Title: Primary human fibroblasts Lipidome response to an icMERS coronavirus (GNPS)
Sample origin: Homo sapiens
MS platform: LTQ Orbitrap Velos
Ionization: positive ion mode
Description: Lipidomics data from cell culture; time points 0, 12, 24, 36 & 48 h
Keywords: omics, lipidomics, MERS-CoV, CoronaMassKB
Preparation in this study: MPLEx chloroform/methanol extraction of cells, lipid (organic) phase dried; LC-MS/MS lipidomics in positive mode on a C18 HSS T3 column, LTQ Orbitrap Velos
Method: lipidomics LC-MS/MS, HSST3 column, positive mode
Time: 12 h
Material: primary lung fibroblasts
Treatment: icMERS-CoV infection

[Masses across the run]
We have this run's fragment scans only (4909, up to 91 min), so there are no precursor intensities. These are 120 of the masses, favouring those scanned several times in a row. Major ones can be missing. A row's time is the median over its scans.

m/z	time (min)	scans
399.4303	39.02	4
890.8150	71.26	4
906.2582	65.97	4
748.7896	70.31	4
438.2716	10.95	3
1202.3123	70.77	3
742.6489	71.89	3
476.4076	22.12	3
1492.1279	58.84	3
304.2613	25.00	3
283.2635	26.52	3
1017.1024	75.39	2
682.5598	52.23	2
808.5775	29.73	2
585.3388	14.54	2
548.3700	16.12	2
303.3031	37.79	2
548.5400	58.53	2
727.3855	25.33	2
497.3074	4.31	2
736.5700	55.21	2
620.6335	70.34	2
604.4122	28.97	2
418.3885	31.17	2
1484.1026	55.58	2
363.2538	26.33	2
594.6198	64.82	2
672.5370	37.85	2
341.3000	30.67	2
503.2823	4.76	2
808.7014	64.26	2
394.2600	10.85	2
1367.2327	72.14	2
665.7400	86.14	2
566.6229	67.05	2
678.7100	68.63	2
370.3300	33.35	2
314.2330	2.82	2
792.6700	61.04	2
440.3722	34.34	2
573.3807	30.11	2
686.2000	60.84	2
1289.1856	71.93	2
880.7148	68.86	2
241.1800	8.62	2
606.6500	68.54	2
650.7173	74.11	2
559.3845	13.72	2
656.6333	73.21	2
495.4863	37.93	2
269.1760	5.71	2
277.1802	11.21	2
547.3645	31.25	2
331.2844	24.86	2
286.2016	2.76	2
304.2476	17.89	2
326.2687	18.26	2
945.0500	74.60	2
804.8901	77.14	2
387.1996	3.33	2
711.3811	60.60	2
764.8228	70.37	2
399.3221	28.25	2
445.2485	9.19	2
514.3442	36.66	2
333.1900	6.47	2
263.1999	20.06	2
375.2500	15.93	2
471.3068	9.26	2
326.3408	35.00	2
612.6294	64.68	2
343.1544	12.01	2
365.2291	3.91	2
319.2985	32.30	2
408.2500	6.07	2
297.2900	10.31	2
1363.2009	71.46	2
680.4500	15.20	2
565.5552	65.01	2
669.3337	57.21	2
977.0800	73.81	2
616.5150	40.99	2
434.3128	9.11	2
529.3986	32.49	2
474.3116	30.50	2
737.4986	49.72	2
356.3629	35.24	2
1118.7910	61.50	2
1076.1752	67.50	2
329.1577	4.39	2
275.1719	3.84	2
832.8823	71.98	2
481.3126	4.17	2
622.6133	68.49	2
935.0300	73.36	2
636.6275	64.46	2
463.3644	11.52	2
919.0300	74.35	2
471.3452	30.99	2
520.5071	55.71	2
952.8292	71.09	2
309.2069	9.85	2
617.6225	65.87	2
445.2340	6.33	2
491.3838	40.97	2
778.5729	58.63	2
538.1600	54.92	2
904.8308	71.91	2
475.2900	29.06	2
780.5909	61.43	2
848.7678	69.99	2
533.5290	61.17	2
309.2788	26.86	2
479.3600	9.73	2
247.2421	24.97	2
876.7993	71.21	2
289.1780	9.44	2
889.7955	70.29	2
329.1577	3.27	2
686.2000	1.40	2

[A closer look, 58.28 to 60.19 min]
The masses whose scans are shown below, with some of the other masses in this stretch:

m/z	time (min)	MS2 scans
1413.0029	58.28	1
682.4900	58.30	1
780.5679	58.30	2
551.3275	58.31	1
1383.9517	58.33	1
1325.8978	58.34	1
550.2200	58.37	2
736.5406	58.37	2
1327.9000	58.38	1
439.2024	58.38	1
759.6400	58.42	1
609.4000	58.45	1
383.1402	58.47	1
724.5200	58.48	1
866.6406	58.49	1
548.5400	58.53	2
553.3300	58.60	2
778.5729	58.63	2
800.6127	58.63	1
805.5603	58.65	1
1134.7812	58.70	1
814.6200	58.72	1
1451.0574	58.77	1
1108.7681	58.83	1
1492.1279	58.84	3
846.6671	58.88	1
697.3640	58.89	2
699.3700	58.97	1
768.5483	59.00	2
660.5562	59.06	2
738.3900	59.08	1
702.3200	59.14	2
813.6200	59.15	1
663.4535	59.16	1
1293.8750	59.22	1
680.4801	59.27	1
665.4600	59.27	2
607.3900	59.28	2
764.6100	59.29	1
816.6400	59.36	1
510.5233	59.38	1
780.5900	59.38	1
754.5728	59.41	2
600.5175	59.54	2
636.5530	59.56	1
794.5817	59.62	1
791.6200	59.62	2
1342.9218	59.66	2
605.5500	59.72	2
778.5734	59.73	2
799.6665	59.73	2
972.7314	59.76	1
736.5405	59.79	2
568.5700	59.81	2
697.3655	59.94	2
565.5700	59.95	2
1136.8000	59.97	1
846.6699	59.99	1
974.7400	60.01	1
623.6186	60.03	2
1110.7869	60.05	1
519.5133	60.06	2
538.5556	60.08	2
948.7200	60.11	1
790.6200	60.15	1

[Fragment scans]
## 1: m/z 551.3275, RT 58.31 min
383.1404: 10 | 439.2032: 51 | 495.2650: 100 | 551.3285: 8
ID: Losses from the precursor: C4H8 to 495.2650. Fragments: 495.2650 C30H40O4P+, 439.2032 C26H32O4P+, 383.1404 C22H24O4P+. C34H48O4P+; most likely C34H47O4P as [M+H]+. No structure assigned.
Possible structures for C34H47O4P [M+H]+ (probability):
- 26% bis(2,4-ditert-butylphenyl) phenyl phosphate, CC(C)(C)c1ccc(OP(=O)(Oc2ccccc2)Oc2ccc(C(C)(C)C)cc2C(C)(C)C)c(C(C)(C)C)c1
- 3% CC(C)(C)c1ccc(OP(=O)(Oc2ccc(C(C)(C)C)cc2)Oc2ccc(C(C)(C)C)cc2C(C)(C)C)cc1 (in silico)
- 71% none of these

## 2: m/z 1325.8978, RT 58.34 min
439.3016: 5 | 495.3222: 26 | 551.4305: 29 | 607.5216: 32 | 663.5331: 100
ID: Best ion formula, uncertain: C84H127O8P2+. This ion alone may not settle the call. Some main peaks are unassigned, so the spectrum may be mixed.

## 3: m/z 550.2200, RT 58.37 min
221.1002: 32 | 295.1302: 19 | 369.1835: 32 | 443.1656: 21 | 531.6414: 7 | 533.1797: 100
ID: Reads as siloxane background ion. This scan alone may not settle the call.

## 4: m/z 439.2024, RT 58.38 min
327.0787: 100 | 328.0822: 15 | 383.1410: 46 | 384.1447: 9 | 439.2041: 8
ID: Losses from the precursor: C4H8 to 383.1410. C26H32O4P+; most likely C26H31O4P as [M+H]+. No structure assigned.

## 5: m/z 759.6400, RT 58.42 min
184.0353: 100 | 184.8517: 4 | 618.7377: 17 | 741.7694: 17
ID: Likely the lipid SM 38:1;O2 (C43H87N2O6P, [M+H]+). This scan alone may not settle the call.

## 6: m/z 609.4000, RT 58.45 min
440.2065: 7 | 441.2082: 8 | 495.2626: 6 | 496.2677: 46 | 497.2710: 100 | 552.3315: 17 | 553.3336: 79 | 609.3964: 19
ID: Candidate ion formulas, none certain: C34H57O9+, score 0.18.

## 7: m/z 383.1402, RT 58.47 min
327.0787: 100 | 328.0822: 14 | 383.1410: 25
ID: Losses from the precursor: C4H8 to 327.0787. C22H24O4P+; most likely C22H23O4P as [M+H]+. No structure assigned. This scan alone may not settle the call.
Possible structures for C22H23O4P [M+H]+ (probability):
- 28% (2-tert-butylphenyl) diphenyl phosphate, CC(C)(C)c1ccccc1OP(=O)(Oc1ccccc1)Oc1ccccc1
- 20% (4-tert-butylphenyl) diphenyl phosphate, CC(C)(C)c1ccc(OP(=O)(Oc2ccccc2)Oc2ccccc2)cc1
- 52% none of these

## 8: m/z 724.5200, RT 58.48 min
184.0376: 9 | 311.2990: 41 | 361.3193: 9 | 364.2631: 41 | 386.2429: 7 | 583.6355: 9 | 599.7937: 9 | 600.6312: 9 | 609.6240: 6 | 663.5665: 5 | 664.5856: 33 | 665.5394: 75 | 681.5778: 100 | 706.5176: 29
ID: Best ion formula, uncertain: C39H76NNaO7P+. This ion alone may not settle the call.

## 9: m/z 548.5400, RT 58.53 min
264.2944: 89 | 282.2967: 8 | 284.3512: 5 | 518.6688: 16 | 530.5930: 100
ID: Composition C36H70NO2+; not identified further. This scan alone may not settle the call. Some main peaks are unassigned, so the spectrum may be mixed.

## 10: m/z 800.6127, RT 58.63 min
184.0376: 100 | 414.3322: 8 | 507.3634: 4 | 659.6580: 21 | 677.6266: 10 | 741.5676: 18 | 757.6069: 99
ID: Losses from the precursor: HNCO to 757.6069. Tentatively the lipid PE 40:2 (C45H86NO8P, [M+H]+). This scan alone may not settle the call.

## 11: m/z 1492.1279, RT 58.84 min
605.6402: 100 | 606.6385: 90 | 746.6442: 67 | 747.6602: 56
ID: Best ion formula, uncertain: C82H161N2O16P2+. This ion alone may not settle the call. Some main peaks are unassigned, so the spectrum may be mixed.

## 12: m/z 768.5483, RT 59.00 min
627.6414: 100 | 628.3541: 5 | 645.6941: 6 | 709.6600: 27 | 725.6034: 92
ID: Composition C41H80NNaO8P+; not identified further. This scan alone may not settle the call. Some main peaks are unassigned, so the spectrum may be mixed.

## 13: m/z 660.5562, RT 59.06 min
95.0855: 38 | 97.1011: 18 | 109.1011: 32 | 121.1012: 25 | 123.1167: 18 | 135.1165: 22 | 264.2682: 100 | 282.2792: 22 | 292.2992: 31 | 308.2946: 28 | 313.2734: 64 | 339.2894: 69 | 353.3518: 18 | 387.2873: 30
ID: Fragments: 339.2894 C21H39O3+, 313.2734 C19H37O3+, 264.2682 C18H34N+, 95.0855 C7H11+. Composition C41H74NO5+; not identified further. Class: Glycerolipids.

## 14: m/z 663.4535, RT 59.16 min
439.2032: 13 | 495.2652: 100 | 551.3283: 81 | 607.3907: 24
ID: Losses from the precursor: C4H8 to 607.3907. Likely Tris(2,4-di-tert-butylphenyl)phosphate, CC(C)(C)c1ccc(OP(=O)(Oc2ccc(C(C)(C)C)cc2C(C)(C)C)Oc2ccc(C(C)(C)C)cc2C(C)(C)C)c(C(C)(C)C)c1 or a close isomer (C42H63O4P, [M+H]+).
Possible structures for C42H63O4P [M+H]+ (probability):
- 40% Tris(2,4-di-tert-butylphenyl)phosphate, CC(C)(C)c1ccc(OP(=O)(Oc2ccc(C(C)(C)C)cc2C(C)(C)C)Oc2ccc(C(C)(C)C)cc2C(C)(C)C)c(C(C)(C)C)c1
- 4% tris(3,5-ditert-butylphenyl) phosphate, CC(C)(C)c1cc(OP(=O)(Oc2cc(C(C)(C)C)cc(C(C)(C)C)c2)Oc2cc(C(C)(C)C)cc(C(C)(C)C)c2)cc(C(C)(C)C)c1
- 56% none of these

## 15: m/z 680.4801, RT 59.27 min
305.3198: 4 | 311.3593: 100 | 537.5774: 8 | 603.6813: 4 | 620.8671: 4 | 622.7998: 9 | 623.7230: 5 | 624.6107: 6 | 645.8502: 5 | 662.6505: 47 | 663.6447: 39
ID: Best ion formula, uncertain: C42H67NO4P+. This ion alone may not settle the call. Some main peaks are unassigned, so the spectrum may be mixed.

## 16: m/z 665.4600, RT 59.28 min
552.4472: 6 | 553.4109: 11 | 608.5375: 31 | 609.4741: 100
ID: Best ion formula, uncertain: C42H64O4P+. The selected precursor is its M+2 isotope peak.

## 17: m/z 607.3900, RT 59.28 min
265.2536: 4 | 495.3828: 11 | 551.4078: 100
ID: Best ion formula, uncertain: C38H56O4P+. This scan alone may not settle the call.

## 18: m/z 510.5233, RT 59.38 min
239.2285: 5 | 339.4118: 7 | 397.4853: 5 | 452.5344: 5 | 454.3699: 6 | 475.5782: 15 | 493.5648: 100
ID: Best ion formula, uncertain: C33H68NO2+. This scan alone may not settle the call.

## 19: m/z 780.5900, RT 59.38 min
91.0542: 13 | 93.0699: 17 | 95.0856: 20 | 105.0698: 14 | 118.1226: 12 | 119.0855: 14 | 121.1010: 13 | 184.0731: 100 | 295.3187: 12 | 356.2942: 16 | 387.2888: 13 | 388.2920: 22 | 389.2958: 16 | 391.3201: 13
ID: Assigned product ions: 184.0731 C5H15NO4P+, 95.0856 C7H11+, 93.0699 C7H9+. C45H83NO7P+; most likely C45H82NO7P as [M+H]+. No structure assigned.

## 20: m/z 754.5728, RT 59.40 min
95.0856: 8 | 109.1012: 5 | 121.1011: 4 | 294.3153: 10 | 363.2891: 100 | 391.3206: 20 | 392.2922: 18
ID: Assigned ions: 391.3206 C25H43O3+, 363.2891 C23H39O3+, 294.3153 C20H40N+, 95.0856 C7H11+. Composition C43H81NO7P+; not identified further.

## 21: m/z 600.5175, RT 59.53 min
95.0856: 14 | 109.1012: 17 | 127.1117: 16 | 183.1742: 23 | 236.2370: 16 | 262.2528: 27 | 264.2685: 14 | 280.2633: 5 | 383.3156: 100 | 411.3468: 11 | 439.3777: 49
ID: Composition C35H70NO6+; not identified further.

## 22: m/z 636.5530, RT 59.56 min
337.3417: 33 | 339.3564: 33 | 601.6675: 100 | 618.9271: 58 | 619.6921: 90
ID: Best ion formula, uncertain: C39H74NO5+. This scan alone may not settle the call.

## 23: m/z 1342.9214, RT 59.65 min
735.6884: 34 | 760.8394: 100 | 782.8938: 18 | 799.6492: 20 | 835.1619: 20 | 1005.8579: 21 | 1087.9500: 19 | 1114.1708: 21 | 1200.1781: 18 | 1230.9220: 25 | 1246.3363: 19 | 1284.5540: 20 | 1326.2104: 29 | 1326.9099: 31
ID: Best ion formula, uncertain: C84H130NO8P2+. This ion alone may not settle the call. Some main peaks are unassigned, so the spectrum may be mixed.

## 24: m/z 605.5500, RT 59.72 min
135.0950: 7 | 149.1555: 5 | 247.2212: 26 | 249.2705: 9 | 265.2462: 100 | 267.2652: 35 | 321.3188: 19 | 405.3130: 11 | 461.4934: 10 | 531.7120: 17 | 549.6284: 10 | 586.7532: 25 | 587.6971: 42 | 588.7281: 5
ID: Composition C39H73O4+; not identified further. This scan alone may not settle the call.

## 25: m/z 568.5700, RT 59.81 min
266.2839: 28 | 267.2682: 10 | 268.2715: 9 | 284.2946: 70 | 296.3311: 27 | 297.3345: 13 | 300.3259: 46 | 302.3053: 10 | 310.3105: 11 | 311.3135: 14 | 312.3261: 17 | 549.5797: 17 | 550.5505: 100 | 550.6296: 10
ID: Formula only (level 4): C36H73NO3, [M+H]+.

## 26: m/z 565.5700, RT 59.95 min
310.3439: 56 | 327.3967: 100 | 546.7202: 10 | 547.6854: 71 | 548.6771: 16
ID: Composition C36H73N2O2+; not identified further. This scan alone may not settle the call.

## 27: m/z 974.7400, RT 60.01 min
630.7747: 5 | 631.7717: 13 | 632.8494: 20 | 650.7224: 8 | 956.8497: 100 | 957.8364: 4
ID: Best ion formula, uncertain: C54H102NO13+. The selected precursor is its M+2 isotope peak.

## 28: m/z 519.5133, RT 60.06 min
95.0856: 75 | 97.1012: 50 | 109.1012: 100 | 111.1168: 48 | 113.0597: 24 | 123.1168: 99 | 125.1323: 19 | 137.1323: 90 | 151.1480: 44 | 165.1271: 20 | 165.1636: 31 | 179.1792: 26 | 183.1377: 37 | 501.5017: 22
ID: Losses from the precursor: H2O to 501.5017. C35H67O2+; most likely C35H66O2 as [M+H]+. No structure assigned.
Possible structures for C35H66O2 [M+H]+ (probability):
- 12% CCCCCCCCCCCCCCCCCCCCCCCCCCCCCCC1=CC(C)OC1=O (in silico)
- 88% none of these

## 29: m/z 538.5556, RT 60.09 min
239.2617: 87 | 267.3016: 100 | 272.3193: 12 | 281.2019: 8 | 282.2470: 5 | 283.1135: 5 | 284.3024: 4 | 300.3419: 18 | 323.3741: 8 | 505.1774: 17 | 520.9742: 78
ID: Composition C35H72NO2+; not identified further. This scan alone may not settle the call. Some main peaks are unassigned, so the spectrum may be mixed.

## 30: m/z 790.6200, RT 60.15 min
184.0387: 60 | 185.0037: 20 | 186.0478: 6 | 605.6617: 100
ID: Best ion formula, uncertain: C47H84NO8+. This scan alone may not settle the call. Some main peaks are unassigned, so the spectrum may be mixed.

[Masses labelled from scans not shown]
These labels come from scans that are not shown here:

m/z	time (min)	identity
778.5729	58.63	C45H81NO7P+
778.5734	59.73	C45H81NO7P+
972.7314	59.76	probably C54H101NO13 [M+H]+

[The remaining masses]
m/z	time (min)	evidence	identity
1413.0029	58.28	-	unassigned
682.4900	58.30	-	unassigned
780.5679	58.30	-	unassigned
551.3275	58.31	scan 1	probably C34H47O4P [M+H]+
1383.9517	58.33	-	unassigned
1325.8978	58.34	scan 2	tentatively C84H127O8P2+ (the spectrum may be mixed)
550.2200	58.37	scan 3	probably a siloxane background ion
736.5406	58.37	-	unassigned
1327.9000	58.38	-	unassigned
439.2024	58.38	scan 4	probably C26H31O4P [M+H]+
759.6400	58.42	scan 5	likely SM 38:1;O2, C43H87N2O6P [M+H]+
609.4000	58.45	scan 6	unassigned
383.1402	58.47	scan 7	probably C22H23O4P [M+H]+
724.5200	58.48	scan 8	tentatively C39H76NNaO7P+
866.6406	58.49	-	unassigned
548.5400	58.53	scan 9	probably C36H70NO2+ (the spectrum may be mixed)
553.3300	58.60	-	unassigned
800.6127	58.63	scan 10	tentatively PE 40:2, C45H86NO8P [M+H]+
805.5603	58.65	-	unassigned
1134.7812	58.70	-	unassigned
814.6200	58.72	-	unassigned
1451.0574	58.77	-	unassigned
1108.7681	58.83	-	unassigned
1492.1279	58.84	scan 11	tentatively C82H161N2O16P2+ (the spectrum may be mixed)
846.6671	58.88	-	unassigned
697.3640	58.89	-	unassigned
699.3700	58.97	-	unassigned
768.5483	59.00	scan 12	probably C41H80NNaO8P+ (the spectrum may be mixed)
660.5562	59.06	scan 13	C41H74NO5+
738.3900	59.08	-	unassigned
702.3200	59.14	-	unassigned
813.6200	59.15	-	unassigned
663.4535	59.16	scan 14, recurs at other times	likely Tris(2,4-di-tert-butylphenyl)phosphate or an isomer, C42H63O4P [M+H]+, usually a lab contaminant (perhaps background, or a peak's tail)
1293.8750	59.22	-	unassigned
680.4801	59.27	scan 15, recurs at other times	tentatively C42H67NO4P+ (the spectrum may be mixed) (perhaps background, or a peak's tail)
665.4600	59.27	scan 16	perhaps an isotope peak of C42H64O4P+
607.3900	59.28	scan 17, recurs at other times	tentatively C38H56O4P+ (perhaps background, or a peak's tail)
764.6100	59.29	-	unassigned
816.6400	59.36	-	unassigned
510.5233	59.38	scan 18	tentatively C33H68NO2+
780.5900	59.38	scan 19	probably C45H82NO7P [M+H]+
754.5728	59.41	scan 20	C43H81NO7P+
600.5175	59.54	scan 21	C35H70NO6+
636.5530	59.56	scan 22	tentatively C39H74NO5+
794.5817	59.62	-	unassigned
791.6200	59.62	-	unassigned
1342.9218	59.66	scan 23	tentatively C84H130NO8P2+ (the spectrum may be mixed)
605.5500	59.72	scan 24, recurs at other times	probably C39H73O4+ (perhaps background, or a peak's tail)
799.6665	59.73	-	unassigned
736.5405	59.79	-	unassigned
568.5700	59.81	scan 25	probably C36H73NO3 [M+H]+
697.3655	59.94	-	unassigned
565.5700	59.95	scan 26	probably C36H73N2O2+
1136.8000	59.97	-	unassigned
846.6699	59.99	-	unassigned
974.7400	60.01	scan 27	perhaps an isotope peak of C54H102NO13+
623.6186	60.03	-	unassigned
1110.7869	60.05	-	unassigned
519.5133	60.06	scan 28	probably C35H66O2 [M+H]+
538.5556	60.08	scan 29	probably C35H72NO2+ (the spectrum may be mixed)
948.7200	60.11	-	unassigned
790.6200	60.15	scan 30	tentatively C47H84NO8+ (the spectrum may be mixed)